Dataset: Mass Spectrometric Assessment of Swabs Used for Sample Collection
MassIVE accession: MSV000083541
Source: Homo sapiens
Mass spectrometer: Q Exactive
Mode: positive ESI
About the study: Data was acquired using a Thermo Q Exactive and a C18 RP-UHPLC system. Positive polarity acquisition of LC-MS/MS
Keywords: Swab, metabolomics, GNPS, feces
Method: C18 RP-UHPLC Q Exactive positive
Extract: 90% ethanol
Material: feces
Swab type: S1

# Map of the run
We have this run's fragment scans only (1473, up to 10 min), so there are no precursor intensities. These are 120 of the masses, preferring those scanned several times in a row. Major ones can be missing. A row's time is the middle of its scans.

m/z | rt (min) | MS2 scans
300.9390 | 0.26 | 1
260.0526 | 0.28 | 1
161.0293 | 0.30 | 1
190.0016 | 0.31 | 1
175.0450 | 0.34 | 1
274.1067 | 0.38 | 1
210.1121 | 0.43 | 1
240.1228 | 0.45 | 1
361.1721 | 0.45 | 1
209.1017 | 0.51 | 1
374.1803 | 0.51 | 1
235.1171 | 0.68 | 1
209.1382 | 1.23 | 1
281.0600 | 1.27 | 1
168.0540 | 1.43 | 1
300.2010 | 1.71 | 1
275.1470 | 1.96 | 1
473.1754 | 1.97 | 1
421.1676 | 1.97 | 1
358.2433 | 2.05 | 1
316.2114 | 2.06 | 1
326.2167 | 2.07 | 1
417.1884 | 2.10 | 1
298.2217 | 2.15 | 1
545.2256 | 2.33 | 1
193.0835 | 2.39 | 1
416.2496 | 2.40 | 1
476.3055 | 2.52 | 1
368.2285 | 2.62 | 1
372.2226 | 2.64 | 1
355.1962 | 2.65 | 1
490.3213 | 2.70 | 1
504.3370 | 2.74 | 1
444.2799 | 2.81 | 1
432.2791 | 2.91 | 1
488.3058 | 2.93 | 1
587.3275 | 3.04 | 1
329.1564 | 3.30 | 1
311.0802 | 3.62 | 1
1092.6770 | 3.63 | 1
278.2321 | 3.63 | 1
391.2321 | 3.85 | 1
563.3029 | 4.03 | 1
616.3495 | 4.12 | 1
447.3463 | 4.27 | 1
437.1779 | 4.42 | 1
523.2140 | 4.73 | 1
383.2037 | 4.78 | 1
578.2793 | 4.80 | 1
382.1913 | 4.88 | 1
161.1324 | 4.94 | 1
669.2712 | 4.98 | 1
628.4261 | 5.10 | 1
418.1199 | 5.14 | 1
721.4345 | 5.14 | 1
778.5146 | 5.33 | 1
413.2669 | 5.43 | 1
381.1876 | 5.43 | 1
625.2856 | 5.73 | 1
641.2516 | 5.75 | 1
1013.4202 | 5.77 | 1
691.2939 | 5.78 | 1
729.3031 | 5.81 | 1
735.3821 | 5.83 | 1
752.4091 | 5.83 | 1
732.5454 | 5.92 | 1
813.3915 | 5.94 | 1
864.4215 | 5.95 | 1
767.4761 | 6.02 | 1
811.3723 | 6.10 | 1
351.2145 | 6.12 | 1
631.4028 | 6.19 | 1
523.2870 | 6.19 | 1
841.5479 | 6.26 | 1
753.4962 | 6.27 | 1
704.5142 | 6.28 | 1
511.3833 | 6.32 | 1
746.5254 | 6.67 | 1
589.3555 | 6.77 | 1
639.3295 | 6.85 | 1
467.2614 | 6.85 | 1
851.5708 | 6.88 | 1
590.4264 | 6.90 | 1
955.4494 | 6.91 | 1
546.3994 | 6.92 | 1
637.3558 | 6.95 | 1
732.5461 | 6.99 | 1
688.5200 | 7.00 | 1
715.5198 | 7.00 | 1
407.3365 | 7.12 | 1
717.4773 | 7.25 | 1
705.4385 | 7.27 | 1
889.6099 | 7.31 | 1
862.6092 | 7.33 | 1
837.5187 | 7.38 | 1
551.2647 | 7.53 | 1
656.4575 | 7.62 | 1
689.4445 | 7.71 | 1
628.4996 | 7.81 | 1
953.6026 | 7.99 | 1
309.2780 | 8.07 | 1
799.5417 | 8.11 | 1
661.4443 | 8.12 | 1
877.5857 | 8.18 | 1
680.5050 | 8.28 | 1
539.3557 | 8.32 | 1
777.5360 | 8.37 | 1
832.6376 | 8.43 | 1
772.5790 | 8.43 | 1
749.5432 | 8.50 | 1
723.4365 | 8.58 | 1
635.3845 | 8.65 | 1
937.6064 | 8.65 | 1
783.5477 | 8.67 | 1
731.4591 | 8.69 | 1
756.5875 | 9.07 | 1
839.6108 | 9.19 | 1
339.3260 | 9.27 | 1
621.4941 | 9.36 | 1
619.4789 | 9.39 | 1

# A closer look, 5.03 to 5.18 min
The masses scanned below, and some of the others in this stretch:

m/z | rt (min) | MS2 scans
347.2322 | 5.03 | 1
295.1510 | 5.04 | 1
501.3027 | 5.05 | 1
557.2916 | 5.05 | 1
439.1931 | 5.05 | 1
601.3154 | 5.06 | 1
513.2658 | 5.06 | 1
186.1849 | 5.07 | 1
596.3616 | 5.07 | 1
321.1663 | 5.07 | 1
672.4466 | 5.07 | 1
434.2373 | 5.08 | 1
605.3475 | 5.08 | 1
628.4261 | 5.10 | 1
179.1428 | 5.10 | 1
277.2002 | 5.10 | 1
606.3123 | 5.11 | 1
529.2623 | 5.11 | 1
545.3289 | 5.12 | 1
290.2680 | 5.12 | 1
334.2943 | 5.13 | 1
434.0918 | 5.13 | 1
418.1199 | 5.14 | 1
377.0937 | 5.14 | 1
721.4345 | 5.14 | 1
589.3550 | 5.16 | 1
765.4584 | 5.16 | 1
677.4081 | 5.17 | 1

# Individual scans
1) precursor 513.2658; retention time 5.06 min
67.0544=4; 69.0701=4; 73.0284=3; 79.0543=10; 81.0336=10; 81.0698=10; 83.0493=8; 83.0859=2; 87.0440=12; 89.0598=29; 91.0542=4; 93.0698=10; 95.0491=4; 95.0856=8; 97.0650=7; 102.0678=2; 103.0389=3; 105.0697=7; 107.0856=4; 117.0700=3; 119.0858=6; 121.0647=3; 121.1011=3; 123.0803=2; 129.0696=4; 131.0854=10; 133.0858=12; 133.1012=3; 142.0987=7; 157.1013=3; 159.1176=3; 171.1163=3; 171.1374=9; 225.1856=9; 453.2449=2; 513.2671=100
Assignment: Small ions: 171.1163 C13H15+, 159.1176 C12H15+, 157.1013 C12H13+, 131.0854 C10H11+, 129.0696 C10H9+, 121.1011 C9H13+, 121.0647 C8H9O+, 119.0858 C9H11+, 117.0700 C9H9+, 107.0856 C8H11+, 105.0697 C8H9+, 103.0389 C4H7O3+, 97.0650 C6H9O+, 95.0856 C7H11+, 95.0491 C6H7O+, 93.0698 C7H9+, 91.0542 C7H7+, 89.0598 C4H9O2+, 87.0440 C4H7O2+, 83.0859 C6H11+, 83.0493 C5H7O+, 81.0698 C6H9+, 81.0336 C5H5O+, 79.0543 C6H7+, 73.0284 C3H5O2+, 69.0701 C5H9+, 67.0544 C5H7+. Possible markers: 89.0598 (polyethylene glycol unit). Formula candidates: C24H42NaO10+ 0.23. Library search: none.

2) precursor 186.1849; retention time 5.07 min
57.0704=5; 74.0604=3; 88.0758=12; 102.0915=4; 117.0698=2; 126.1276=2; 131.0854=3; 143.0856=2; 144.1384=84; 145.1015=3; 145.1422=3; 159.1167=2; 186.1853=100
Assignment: Likely formula C11H23NO ([M+H]+, ion C11H24NO+). Confidence 0.99. Likely class: Fatty Acyls.
Candidates for C11H23NO [M+H]+, with the chance of each: N-propyloctanamide, CCCCCCCC(=O)NCCC: 0.23 | N-propan-2-yloctanamide, CCCCCCCC(=O)NC(C)C: 0.10 | something else: 0.67
Assigned peaks: m/z 57.0704 C4H9+ (C7H15NO lost) | m/z 88.0758 C4H10NO+ (C7H14 lost) | m/z 102.0915 C5H12NO+ (C6H12 lost) | m/z 144.1384 C8H18NO+ (C3H6 lost) | m/z 186.1853 C11H24NO+ (precursor)

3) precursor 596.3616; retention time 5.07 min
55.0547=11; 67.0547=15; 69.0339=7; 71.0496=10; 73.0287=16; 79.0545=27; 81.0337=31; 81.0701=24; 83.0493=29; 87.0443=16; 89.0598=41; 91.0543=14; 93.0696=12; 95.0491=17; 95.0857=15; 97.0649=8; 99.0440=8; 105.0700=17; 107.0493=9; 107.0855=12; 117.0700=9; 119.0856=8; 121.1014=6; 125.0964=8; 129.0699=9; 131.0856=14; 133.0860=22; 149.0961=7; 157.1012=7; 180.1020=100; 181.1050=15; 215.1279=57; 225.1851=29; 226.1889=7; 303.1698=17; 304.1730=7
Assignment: Best ion formula, uncertain: C28H54NO12+. A better scan would help confirm this. Confidence 0.73.
Assigned peaks: m/z 55.0547 C4H7+ | m/z 67.0547 C5H7+ | m/z 69.0339 C4H5O+ | m/z 71.0496 C4H7O+ | m/z 73.0287 C3H5O2+ | m/z 79.0545 C6H7+ | m/z 81.0337 C5H5O+ | m/z 81.0701 C6H9+ | m/z 83.0493 C5H7O+ | m/z 87.0443 C4H7O2+ | m/z 89.0598 C4H9O2+ | m/z 91.0543 C7H7+ | m/z 93.0696 C7H9+ | m/z 95.0491 C6H7O+ | m/z 95.0857 C7H11+ | m/z 97.0649 C6H9O+ | m/z 99.0440 C5H7O2+ | m/z 105.0700 C8H9+ | m/z 107.0493 C7H7O+ | m/z 107.0855 C8H11+ | m/z 117.0700 C9H9+ | m/z 119.0856 C9H11+ | m/z 121.1014 C9H13+ | m/z 125.0964 C8H13O+ | m/z 129.0699 C10H9+ | m/z 131.0856 C10H11+ | m/z 149.0961 C10H13O+ | m/z 157.1012 C12H13+ | m/z 180.1020 C10H14NO2+ | m/z 215.1279 C11H19O4+ | m/z 225.1851 C14H25O2+

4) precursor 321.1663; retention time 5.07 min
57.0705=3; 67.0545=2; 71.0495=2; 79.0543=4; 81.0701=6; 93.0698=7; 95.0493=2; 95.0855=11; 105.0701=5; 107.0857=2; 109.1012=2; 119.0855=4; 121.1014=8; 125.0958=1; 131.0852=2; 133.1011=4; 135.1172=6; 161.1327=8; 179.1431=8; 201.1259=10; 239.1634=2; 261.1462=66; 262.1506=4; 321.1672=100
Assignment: Likely formula C16H26O5 ([M+Na]+, ion C16H26NaO5+). Confidence 0.93.
Assigned peaks: m/z 57.0705 C4H9+ | m/z 79.0543 C6H7+ | m/z 81.0701 C6H9+ | m/z 93.0698 C7H9+ | m/z 95.0855 C7H11+ | m/z 105.0701 C8H9+ | m/z 119.0855 C9H11+ | m/z 121.1014 C9H13+ | m/z 135.1172 C10H15+ (C6H11NaO5 lost) | m/z 161.1327 C12H17+ (C4H9NaO5 lost) | m/z 179.1431 C12H19O+ (C4H7NaO4 lost) | m/z 201.1259 C12H18NaO+ (C4H8O4 lost) | m/z 261.1462 C14H22NaO3+ (C2H4O2 lost) | m/z 321.1672 C16H26NaO5+ (precursor)

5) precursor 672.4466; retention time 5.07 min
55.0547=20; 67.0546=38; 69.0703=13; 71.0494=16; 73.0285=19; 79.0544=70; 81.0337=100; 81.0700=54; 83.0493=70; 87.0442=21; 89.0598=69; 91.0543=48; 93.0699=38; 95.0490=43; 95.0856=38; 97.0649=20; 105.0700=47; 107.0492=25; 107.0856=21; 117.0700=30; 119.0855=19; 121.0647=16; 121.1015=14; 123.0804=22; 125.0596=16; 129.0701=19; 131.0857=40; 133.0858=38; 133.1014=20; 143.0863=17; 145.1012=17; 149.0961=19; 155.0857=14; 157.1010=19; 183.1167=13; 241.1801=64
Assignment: Best ion formula, uncertain: C39H62NO8+. Confidence 0.51.
Assigned peaks: m/z 55.0547 C4H7+ | m/z 67.0546 C5H7+ | m/z 69.0703 C5H9+ | m/z 71.0494 C4H7O+ | m/z 73.0285 C3H5O2+ | m/z 79.0544 C6H7+ | m/z 81.0337 C5H5O+ | m/z 81.0700 C6H9+ | m/z 83.0493 C5H7O+ | m/z 87.0442 C4H7O2+ | m/z 91.0543 C7H7+ | m/z 93.0699 C7H9+ | m/z 95.0490 C6H7O+ | m/z 95.0856 C7H11+ | m/z 97.0649 C6H9O+ | m/z 105.0700 C8H9+ | m/z 107.0492 C7H7O+ | m/z 107.0856 C8H11+ | m/z 117.0700 C9H9+ | m/z 119.0855 C9H11+ | m/z 121.0647 C8H9O+ | m/z 121.1015 C9H13+ | m/z 123.0804 C8H11O+ | m/z 125.0596 C7H9O2+ | m/z 129.0701 C10H9+ | m/z 131.0857 C10H11+ | m/z 143.0863 C11H11+ | m/z 145.1012 C11H13+ | m/z 149.0961 C10H13O+ | m/z 155.0857 C12H11+ | m/z 157.1010 C12H13+ | m/z 183.1167 C14H15+ | m/z 241.1801 C14H25O3+

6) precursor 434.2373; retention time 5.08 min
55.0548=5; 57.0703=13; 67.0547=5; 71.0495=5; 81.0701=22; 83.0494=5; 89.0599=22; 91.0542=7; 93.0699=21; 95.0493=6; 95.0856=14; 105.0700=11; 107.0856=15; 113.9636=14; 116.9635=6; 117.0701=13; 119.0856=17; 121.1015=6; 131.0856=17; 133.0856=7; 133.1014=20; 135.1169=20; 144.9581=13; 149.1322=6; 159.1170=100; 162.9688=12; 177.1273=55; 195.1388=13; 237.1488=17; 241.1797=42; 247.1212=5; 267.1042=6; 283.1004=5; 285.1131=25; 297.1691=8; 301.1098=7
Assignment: Likely formula C20H32O9 ([M+NH4]+, ion C20H36NO9+). Confidence 0.99.
Assigned peaks: m/z 55.0548 C4H7+ | m/z 57.0703 C4H9+ | m/z 67.0547 C5H7+ | m/z 71.0495 C4H7O+ | m/z 81.0701 C6H9+ | m/z 83.0494 C5H7O+ | m/z 89.0599 C4H9O2+ | m/z 91.0542 C7H7+ | m/z 93.0699 C7H9+ | m/z 95.0493 C6H7O+ | m/z 95.0856 C7H11+ | m/z 105.0700 C8H9+ | m/z 107.0856 C8H11+ | m/z 117.0701 C9H9+ | m/z 119.0856 C9H11+ | m/z 121.1015 C9H13+ | m/z 131.0856 C10H11+ | m/z 135.1169 C10H15+ | m/z 149.1322 C11H17+ | m/z 159.1170 C12H15+ | m/z 177.1273 C12H17O+ | m/z 195.1388 C12H19O2+ | m/z 237.1488 C14H21O3+ (C6H15NO6 lost) | m/z 241.1797 C14H25O3+ (C6H11NO6 lost) | m/z 297.1691 C16H25O5+ (C4H11NO4 lost)

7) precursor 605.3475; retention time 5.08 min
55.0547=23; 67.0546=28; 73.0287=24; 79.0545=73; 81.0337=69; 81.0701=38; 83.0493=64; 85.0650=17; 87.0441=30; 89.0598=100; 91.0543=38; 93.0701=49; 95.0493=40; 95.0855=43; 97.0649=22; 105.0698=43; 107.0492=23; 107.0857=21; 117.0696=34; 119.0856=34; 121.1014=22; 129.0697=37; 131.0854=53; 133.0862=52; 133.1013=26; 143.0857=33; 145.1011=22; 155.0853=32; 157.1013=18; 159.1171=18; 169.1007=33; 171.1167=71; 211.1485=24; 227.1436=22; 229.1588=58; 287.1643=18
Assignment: Small ions: 171.1167 C13H15+, 169.1007 C13H13+, 159.1171 C12H15+, 157.1013 C12H13+, 155.0853 C12H11+, 145.1011 C11H13+, 143.0857 C11H11+, 131.0854 C10H11+, 129.0697 C10H9+, 121.1014 C9H13+, 119.0856 C9H11+, 117.0696 C9H9+, 107.0857 C8H11+, 107.0492 C7H7O+, 105.0698 C8H9+, 97.0649 C6H9O+, 95.0855 C7H11+, 95.0493 C6H7O+, 93.0701 C7H9+, 91.0543 C7H7+, 89.0598 C4H9O2+, 87.0441 C4H7O2+, 85.0650 C5H9O+, 83.0493 C5H7O+, 81.0701 C6H9+, 81.0337 C5H5O+, 79.0545 C6H7+, 73.0287 C3H5O2+, 67.0546 C5H7+, 55.0547 C4H7+. Possible markers: 91.0543 (benzyl or tropylium), 89.0598 (polyethylene glycol unit). No confident formula. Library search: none.

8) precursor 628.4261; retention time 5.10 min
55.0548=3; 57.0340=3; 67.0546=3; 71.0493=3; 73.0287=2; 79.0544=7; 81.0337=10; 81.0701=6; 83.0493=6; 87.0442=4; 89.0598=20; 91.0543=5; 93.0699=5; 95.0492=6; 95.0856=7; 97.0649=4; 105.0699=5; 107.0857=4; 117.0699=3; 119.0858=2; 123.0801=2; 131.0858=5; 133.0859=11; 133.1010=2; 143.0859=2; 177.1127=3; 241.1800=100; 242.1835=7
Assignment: Likely formula C30H58O12 ([M+NH4]+, ion C30H62NO12+). Confidence 0.81.
Assigned peaks: m/z 79.0544 C6H7+ | m/z 81.0337 C5H5O+ | m/z 81.0701 C6H9+ | m/z 83.0493 C5H7O+ | m/z 89.0598 C4H9O2+ | m/z 91.0543 C7H7+ | m/z 93.0699 C7H9+ | m/z 95.0492 C6H7O+ | m/z 95.0856 C7H11+ | m/z 105.0699 C8H9+ | m/z 131.0858 C10H11+ | m/z 241.1800 C14H25O3+

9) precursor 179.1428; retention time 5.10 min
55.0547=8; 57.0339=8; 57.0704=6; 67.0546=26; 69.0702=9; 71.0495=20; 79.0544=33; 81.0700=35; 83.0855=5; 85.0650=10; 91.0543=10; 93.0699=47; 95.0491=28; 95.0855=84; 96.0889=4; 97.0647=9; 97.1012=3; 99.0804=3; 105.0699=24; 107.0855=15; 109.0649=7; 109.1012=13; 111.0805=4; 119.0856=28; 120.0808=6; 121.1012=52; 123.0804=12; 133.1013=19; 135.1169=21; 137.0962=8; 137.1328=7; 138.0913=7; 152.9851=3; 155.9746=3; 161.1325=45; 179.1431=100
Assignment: Ion formula C12H19O+; adduct and structure open. Confidence 1.00.
Assigned peaks: m/z 55.0547 C4H7+ (C8H12O lost) | m/z 57.0339 C3H5O+ (C9H14 lost) | m/z 57.0704 C4H9+ (C8H10O lost) | m/z 67.0546 C5H7+ (C7H12O lost) | m/z 69.0702 C5H9+ (C7H10O lost) | m/z 71.0495 C4H7O+ (C8H12 lost) | m/z 79.0544 C6H7+ (C6H12O lost) | m/z 81.0700 C6H9+ (C6H10O lost) | m/z 83.0855 C6H11+ (C6H8O lost) | m/z 85.0650 C5H9O+ (C7H10 lost) | m/z 91.0543 C7H7+ (C5H12O lost) | m/z 93.0699 C7H9+ (C5H10O lost) | m/z 95.0491 C6H7O+ (C6H12 lost) | m/z 95.0855 C7H11+ (C5H8O lost) | m/z 97.0647 C6H9O+ (C6H10 lost) | m/z 105.0699 C8H9+ (C4H10O lost) | m/z 107.0855 C8H11+ (C4H8O lost) | m/z 109.0649 C7H9O+ (C5H10 lost) | m/z 109.1012 C8H13+ (C4H6O lost) | m/z 111.0805 C7H11O+ (C5H8 lost) | m/z 119.0856 C9H11+ (C3H8O lost) | m/z 121.1012 C9H13+ (C3H6O lost) | m/z 123.0804 C8H11O+ (C4H8 lost) | m/z 135.1169 C10H15+ (C2H4O lost) | m/z 137.0962 C9H13O+ (C3H6 lost) | m/z 137.1328 C10H17+ (C2H2O lost) | m/z 161.1325 C12H17+ (H2O lost) | m/z 179.1431 C12H19O+ (precursor)

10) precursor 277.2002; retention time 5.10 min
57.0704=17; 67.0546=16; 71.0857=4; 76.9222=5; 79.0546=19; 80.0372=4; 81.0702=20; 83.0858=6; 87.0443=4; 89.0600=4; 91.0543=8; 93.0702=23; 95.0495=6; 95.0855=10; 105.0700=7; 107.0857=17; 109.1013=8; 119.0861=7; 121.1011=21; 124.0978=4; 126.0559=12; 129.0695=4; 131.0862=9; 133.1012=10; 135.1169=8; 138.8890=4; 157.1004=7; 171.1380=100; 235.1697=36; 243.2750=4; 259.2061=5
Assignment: Likely formula C14H28O5 ([M+H]+, ion C14H29O5+). Confidence 0.96.
Candidates for C14H28O5 [M+H]+, with the chance of each: 2-[2-(2-hydroxyethoxy)ethoxy]ethyl octanoate, CCCCCCCC(=O)OCCOCCOCCO: 0.34 | 2-[2-(2-hydroxyethoxy)ethoxy]ethyl 2-ethylhexanoate, CCCCC(CC)C(=O)OCCOCCOCCO: 0.04 | something else: 0.62
Assigned peaks: m/z 57.0704 C4H9+ | m/z 67.0546 C5H7+ | m/z 71.0857 C5H11+ | m/z 79.0546 C6H7+ | m/z 81.0702 C6H9+ | m/z 83.0858 C6H11+ (C8H18O5 lost) | m/z 87.0443 C4H7O2+ (C10H22O3 lost) | m/z 89.0600 C4H9O2+ (C10H20O3 lost) | m/z 91.0543 C7H7+ | m/z 93.0702 C7H9+ | m/z 95.0495 C6H7O+ | m/z 95.0855 C7H11+ | m/z 105.0700 C8H9+ | m/z 107.0857 C8H11+ | m/z 109.1013 C8H13+ | m/z 119.0861 C9H11+ | m/z 121.1011 C9H13+ | m/z 129.0695 C10H9+ | m/z 131.0862 C10H11+ | m/z 135.1169 C10H15+ | m/z 171.1380 C10H19O2+ (C4H10O3 lost)

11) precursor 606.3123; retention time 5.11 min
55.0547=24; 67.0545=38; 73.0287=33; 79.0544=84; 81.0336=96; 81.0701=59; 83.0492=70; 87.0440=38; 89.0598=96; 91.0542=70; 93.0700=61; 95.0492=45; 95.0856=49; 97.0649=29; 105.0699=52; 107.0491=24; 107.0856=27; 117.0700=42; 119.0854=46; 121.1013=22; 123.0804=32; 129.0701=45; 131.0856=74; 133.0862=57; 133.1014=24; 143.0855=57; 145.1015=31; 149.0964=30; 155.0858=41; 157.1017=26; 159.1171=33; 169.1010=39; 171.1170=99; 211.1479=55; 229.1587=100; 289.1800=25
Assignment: Likely formula C28H44O13 ([M+NH4]+, ion C28H48NO13+). Confidence 0.95.
Assigned peaks: m/z 55.0547 C4H7+ | m/z 67.0545 C5H7+ | m/z 73.0287 C3H5O2+ | m/z 79.0544 C6H7+ | m/z 81.0336 C5H5O+ | m/z 81.0701 C6H9+ | m/z 83.0492 C5H7O+ | m/z 87.0440 C4H7O2+ | m/z 89.0598 C4H9O2+ | m/z 91.0542 C7H7+ | m/z 93.0700 C7H9+ | m/z 95.0492 C6H7O+ | m/z 95.0856 C7H11+ | m/z 97.0649 C6H9O+ | m/z 105.0699 C8H9+ | m/z 107.0491 C7H7O+ | m/z 107.0856 C8H11+ | m/z 117.0700 C9H9+ | m/z 119.0854 C9H11+ | m/z 121.1013 C9H13+ | m/z 123.0804 C8H11O+ | m/z 129.0701 C10H9+ | m/z 131.0856 C10H11+ | m/z 143.0855 C11H11+ | m/z 145.1015 C11H13+ | m/z 149.0964 C10H13O+ | m/z 155.0858 C12H11+ | m/z 157.1017 C12H13+ | m/z 159.1171 C12H15+ | m/z 169.1010 C13H13+ | m/z 171.1170 C13H15+ | m/z 211.1479 C16H19+ | m/z 229.1587 C16H21O+ | m/z 289.1800 C18H25O3+

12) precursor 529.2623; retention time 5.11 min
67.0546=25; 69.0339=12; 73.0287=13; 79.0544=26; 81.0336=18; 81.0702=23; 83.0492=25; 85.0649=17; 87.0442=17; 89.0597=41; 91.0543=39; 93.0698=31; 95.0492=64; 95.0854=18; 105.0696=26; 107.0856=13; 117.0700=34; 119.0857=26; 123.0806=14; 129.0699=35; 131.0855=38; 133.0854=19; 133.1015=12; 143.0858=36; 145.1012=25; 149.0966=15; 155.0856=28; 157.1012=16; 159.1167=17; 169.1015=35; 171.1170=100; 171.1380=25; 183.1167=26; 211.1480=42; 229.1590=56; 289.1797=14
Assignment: Likely formula C26H40O11 ([M+H]+, ion C26H41O11+). Confidence 0.79.
Assigned peaks: m/z 67.0546 C5H7+ | m/z 69.0339 C4H5O+ | m/z 73.0287 C3H5O2+ | m/z 79.0544 C6H7+ | m/z 81.0336 C5H5O+ | m/z 81.0702 C6H9+ | m/z 83.0492 C5H7O+ | m/z 85.0649 C5H9O+ | m/z 87.0442 C4H7O2+ | m/z 89.0597 C4H9O2+ | m/z 91.0543 C7H7+ | m/z 93.0698 C7H9+ | m/z 95.0492 C6H7O+ | m/z 95.0854 C7H11+ | m/z 105.0696 C8H9+ | m/z 107.0856 C8H11+ | m/z 117.0700 C9H9+ | m/z 119.0857 C9H11+ | m/z 123.0806 C8H11O+ | m/z 129.0699 C10H9+ | m/z 131.0855 C10H11+ | m/z 143.0858 C11H11+ | m/z 145.1012 C11H13+ | m/z 149.0966 C10H13O+ | m/z 155.0856 C12H11+ | m/z 157.1012 C12H13+ | m/z 159.1167 C12H15+ | m/z 169.1015 C13H13+ | m/z 171.1170 C13H15+ | m/z 171.1380 C10H19O2+ | m/z 183.1167 C14H15+ | m/z 211.1480 C16H19+ | m/z 229.1590 C16H21O+ | m/z 289.1797 C18H25O3+

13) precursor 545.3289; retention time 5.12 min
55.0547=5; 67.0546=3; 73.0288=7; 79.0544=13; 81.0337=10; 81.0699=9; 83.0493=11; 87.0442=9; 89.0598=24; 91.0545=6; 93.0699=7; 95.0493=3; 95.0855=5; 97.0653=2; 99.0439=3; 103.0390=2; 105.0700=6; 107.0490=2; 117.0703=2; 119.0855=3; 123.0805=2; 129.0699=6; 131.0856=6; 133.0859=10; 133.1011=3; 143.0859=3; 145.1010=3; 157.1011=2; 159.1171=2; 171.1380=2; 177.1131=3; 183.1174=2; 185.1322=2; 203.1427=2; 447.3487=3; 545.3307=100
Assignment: Likely formula C26H50O10 ([M+Na]+, ion C26H50NaO10+). This ion alone may not settle the call. Confidence 0.78.
Assigned peaks: m/z 55.0547 C4H7+ | m/z 67.0546 C5H7+ | m/z 73.0288 C3H5O2+ | m/z 79.0544 C6H7+ | m/z 81.0337 C5H5O+ | m/z 81.0699 C6H9+ | m/z 83.0493 C5H7O+ | m/z 87.0442 C4H7O2+ | m/z 89.0598 C4H9O2+ | m/z 91.0545 C7H7+ | m/z 93.0699 C7H9+ | m/z 95.0493 C6H7O+ | m/z 95.0855 C7H11+ | m/z 97.0653 C6H9O+ | m/z 99.0439 C5H7O2+ | m/z 103.0390 C4H7O3+ | m/z 105.0700 C8H9+ | m/z 107.0490 C7H7O+ | m/z 117.0703 C9H9+ | m/z 119.0855 C9H11+ | m/z 123.0805 C8H11O+ | m/z 129.0699 C10H9+ | m/z 131.0856 C10H11+ | m/z 143.0859 C11H11+ | m/z 145.1010 C11H13+ | m/z 157.1011 C12H13+ | m/z 159.1171 C12H15+ | m/z 171.1380 C10H19O2+ | m/z 183.1174 C14H15+ | m/z 185.1322 C14H17+ | m/z 203.1427 C14H19O+ | m/z 545.3307 C26H50NaO10+ (precursor)

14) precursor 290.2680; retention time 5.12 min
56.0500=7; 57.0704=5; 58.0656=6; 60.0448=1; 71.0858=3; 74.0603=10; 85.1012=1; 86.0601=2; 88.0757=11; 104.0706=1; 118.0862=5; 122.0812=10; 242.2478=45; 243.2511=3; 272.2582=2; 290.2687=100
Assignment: Ion formula C16H36NO3+; adduct and structure open. Confidence 0.99.
Assigned peaks: m/z 56.0500 C3H6N+ | m/z 57.0704 C4H9+ | m/z 58.0656 C3H8N+ | m/z 71.0858 C5H11+ | m/z 74.0603 C3H8NO+ | m/z 86.0601 C4H8NO+ | m/z 88.0757 C4H10NO+ | m/z 118.0862 C5H12NO2+ (C11H24O lost) | m/z 122.0812 C4H12NO3+ (C12H24 lost) | m/z 242.2478 C15H32NO+ (CH4O2 lost) | m/z 272.2582 C16H34NO2+ (H2O lost) | m/z 290.2687 C16H36NO3+ (precursor)

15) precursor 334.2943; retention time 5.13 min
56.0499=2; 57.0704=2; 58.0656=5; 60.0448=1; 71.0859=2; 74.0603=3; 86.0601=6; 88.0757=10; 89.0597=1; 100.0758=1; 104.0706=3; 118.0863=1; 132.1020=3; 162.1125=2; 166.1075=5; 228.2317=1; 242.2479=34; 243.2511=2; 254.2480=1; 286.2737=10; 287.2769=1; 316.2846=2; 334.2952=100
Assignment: Ion formula C18H40NO4+; adduct and structure open. Confidence 0.99.
Assigned peaks: m/z 56.0499 C3H6N+ | m/z 57.0704 C4H9+ | m/z 58.0656 C3H8N+ | m/z 71.0859 C5H11+ | m/z 74.0603 C3H8NO+ | m/z 86.0601 C4H8NO+ | m/z 88.0757 C4H10NO+ | m/z 104.0706 C4H10NO2+ | m/z 132.1020 C6H14NO2+ | m/z 162.1125 C7H16NO3+ (C11H24O lost) | m/z 166.1075 C6H16NO4+ (C12H24 lost) | m/z 242.2479 C15H32NO+ (C3H8O3 lost) | m/z 286.2737 C17H36NO2+ (CH4O2 lost) | m/z 316.2846 C18H38NO3+ (H2O lost) | m/z 334.2952 C18H40NO4+ (precursor)

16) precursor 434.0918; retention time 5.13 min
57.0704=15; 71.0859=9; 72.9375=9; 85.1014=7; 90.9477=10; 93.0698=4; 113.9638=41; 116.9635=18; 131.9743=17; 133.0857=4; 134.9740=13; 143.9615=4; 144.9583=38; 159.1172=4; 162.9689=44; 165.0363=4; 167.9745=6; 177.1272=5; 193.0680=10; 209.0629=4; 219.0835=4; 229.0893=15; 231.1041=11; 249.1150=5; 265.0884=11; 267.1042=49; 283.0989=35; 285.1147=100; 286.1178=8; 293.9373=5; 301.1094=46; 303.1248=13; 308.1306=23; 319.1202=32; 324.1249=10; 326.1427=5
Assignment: Probably not a sample metabolite as such: iron adduct ion, FeC16H28NO7S+. Confidence 0.51.

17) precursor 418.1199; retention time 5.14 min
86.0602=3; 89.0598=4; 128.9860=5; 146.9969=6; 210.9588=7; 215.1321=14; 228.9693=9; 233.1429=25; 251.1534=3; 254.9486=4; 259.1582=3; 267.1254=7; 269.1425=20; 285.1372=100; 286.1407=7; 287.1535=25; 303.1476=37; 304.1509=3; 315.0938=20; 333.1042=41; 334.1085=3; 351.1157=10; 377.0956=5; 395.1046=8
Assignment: Reads as metal adduct ion. Confidence 0.57.

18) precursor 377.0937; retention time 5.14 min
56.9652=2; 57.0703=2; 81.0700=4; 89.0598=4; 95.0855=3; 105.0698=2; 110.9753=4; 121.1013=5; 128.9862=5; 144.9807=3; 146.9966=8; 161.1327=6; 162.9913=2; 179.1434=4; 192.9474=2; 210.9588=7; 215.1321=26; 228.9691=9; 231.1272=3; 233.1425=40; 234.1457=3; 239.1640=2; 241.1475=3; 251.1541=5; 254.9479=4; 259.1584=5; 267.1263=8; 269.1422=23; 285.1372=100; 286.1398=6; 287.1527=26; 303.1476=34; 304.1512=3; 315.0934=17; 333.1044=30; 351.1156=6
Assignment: Probably not a sample metabolite as such: calcium adduct ion, CaC14H25O7S+. Confidence 0.50.

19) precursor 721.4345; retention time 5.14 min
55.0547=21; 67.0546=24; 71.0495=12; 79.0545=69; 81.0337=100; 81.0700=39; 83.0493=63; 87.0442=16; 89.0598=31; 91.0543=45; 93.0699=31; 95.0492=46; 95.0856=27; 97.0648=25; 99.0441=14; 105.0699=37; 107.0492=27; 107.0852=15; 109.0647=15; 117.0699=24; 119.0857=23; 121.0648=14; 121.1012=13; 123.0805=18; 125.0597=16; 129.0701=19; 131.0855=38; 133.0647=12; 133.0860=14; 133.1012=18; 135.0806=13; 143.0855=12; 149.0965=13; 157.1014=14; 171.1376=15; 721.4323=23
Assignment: Small ions: 157.1014 C12H13+, 149.0965 C10H13O+, 143.0855 C11H11+, 135.0806 C9H11O+, 131.0855 C10H11+, 129.0701 C10H9+, 125.0597 C7H9O2+, 123.0805 C8H11O+, 121.1012 C9H13+, 121.0648 C8H9O+, 119.0857 C9H11+, 117.0699 C9H9+, 109.0647 C7H9O+, 107.0852 C8H11+, 107.0492 C7H7O+, 105.0699 C8H9+, 99.0441 C5H7O2+, 97.0648 C6H9O+, 95.0856 C7H11+, 95.0492 C6H7O+, 93.0699 C7H9+, 91.0543 C7H7+, 89.0598 C4H9O2+, 87.0442 C4H7O2+, 83.0493 C5H7O+, 81.0700 C6H9+, 81.0337 C5H5O+, 79.0545 C6H7+, 71.0495 C4H7O+, 67.0546 C5H7+, 55.0547 C4H7+. Possible markers: 91.0543 (benzyl or tropylium), 89.0598 (polyethylene glycol unit). Formula candidates: C36H65O14+ 0.24. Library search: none.

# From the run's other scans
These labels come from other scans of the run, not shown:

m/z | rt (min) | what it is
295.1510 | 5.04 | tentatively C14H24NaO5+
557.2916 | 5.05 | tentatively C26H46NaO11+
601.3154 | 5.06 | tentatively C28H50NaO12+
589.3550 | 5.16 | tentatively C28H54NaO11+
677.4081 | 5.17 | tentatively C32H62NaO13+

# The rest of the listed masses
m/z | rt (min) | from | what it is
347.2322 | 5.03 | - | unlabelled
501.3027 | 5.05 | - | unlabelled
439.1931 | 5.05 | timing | probably [M+Na]+ of the molecule that gives 434.2373 (C20H32O9)
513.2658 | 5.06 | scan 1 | unlabelled
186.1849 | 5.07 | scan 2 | probably C11H23NO [M+H]+
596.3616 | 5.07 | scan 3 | tentatively C28H54NO12+
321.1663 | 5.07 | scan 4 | probably C16H26O5 [M+Na]+
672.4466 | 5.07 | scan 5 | tentatively C39H62NO8+
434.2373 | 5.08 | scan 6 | probably C20H32O9 [M+NH4]+
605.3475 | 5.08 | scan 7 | unlabelled
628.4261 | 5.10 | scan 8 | probably C30H58O12 [M+NH4]+
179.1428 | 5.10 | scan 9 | C12H19O+
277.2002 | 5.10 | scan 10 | probably C14H28O5 [M+H]+
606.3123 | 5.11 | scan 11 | probably C28H44O13 [M+NH4]+
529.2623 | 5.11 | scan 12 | probably C26H40O11 [M+H]+
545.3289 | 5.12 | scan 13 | probably C26H50O10 [M+Na]+
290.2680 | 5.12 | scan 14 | C16H36NO3+
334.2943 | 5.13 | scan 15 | C18H40NO4+
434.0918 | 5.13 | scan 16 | probably an iron adduct ion
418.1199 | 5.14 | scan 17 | probably a metal adduct ion
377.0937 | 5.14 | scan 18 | probably a calcium adduct ion
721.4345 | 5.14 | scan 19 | unlabelled
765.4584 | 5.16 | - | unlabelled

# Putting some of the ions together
- At 5.08 min, 2 masses probably come from one molecule, C20H32O9: 434.2373 [M+NH4]+ and 439.1931 [M+Na]+.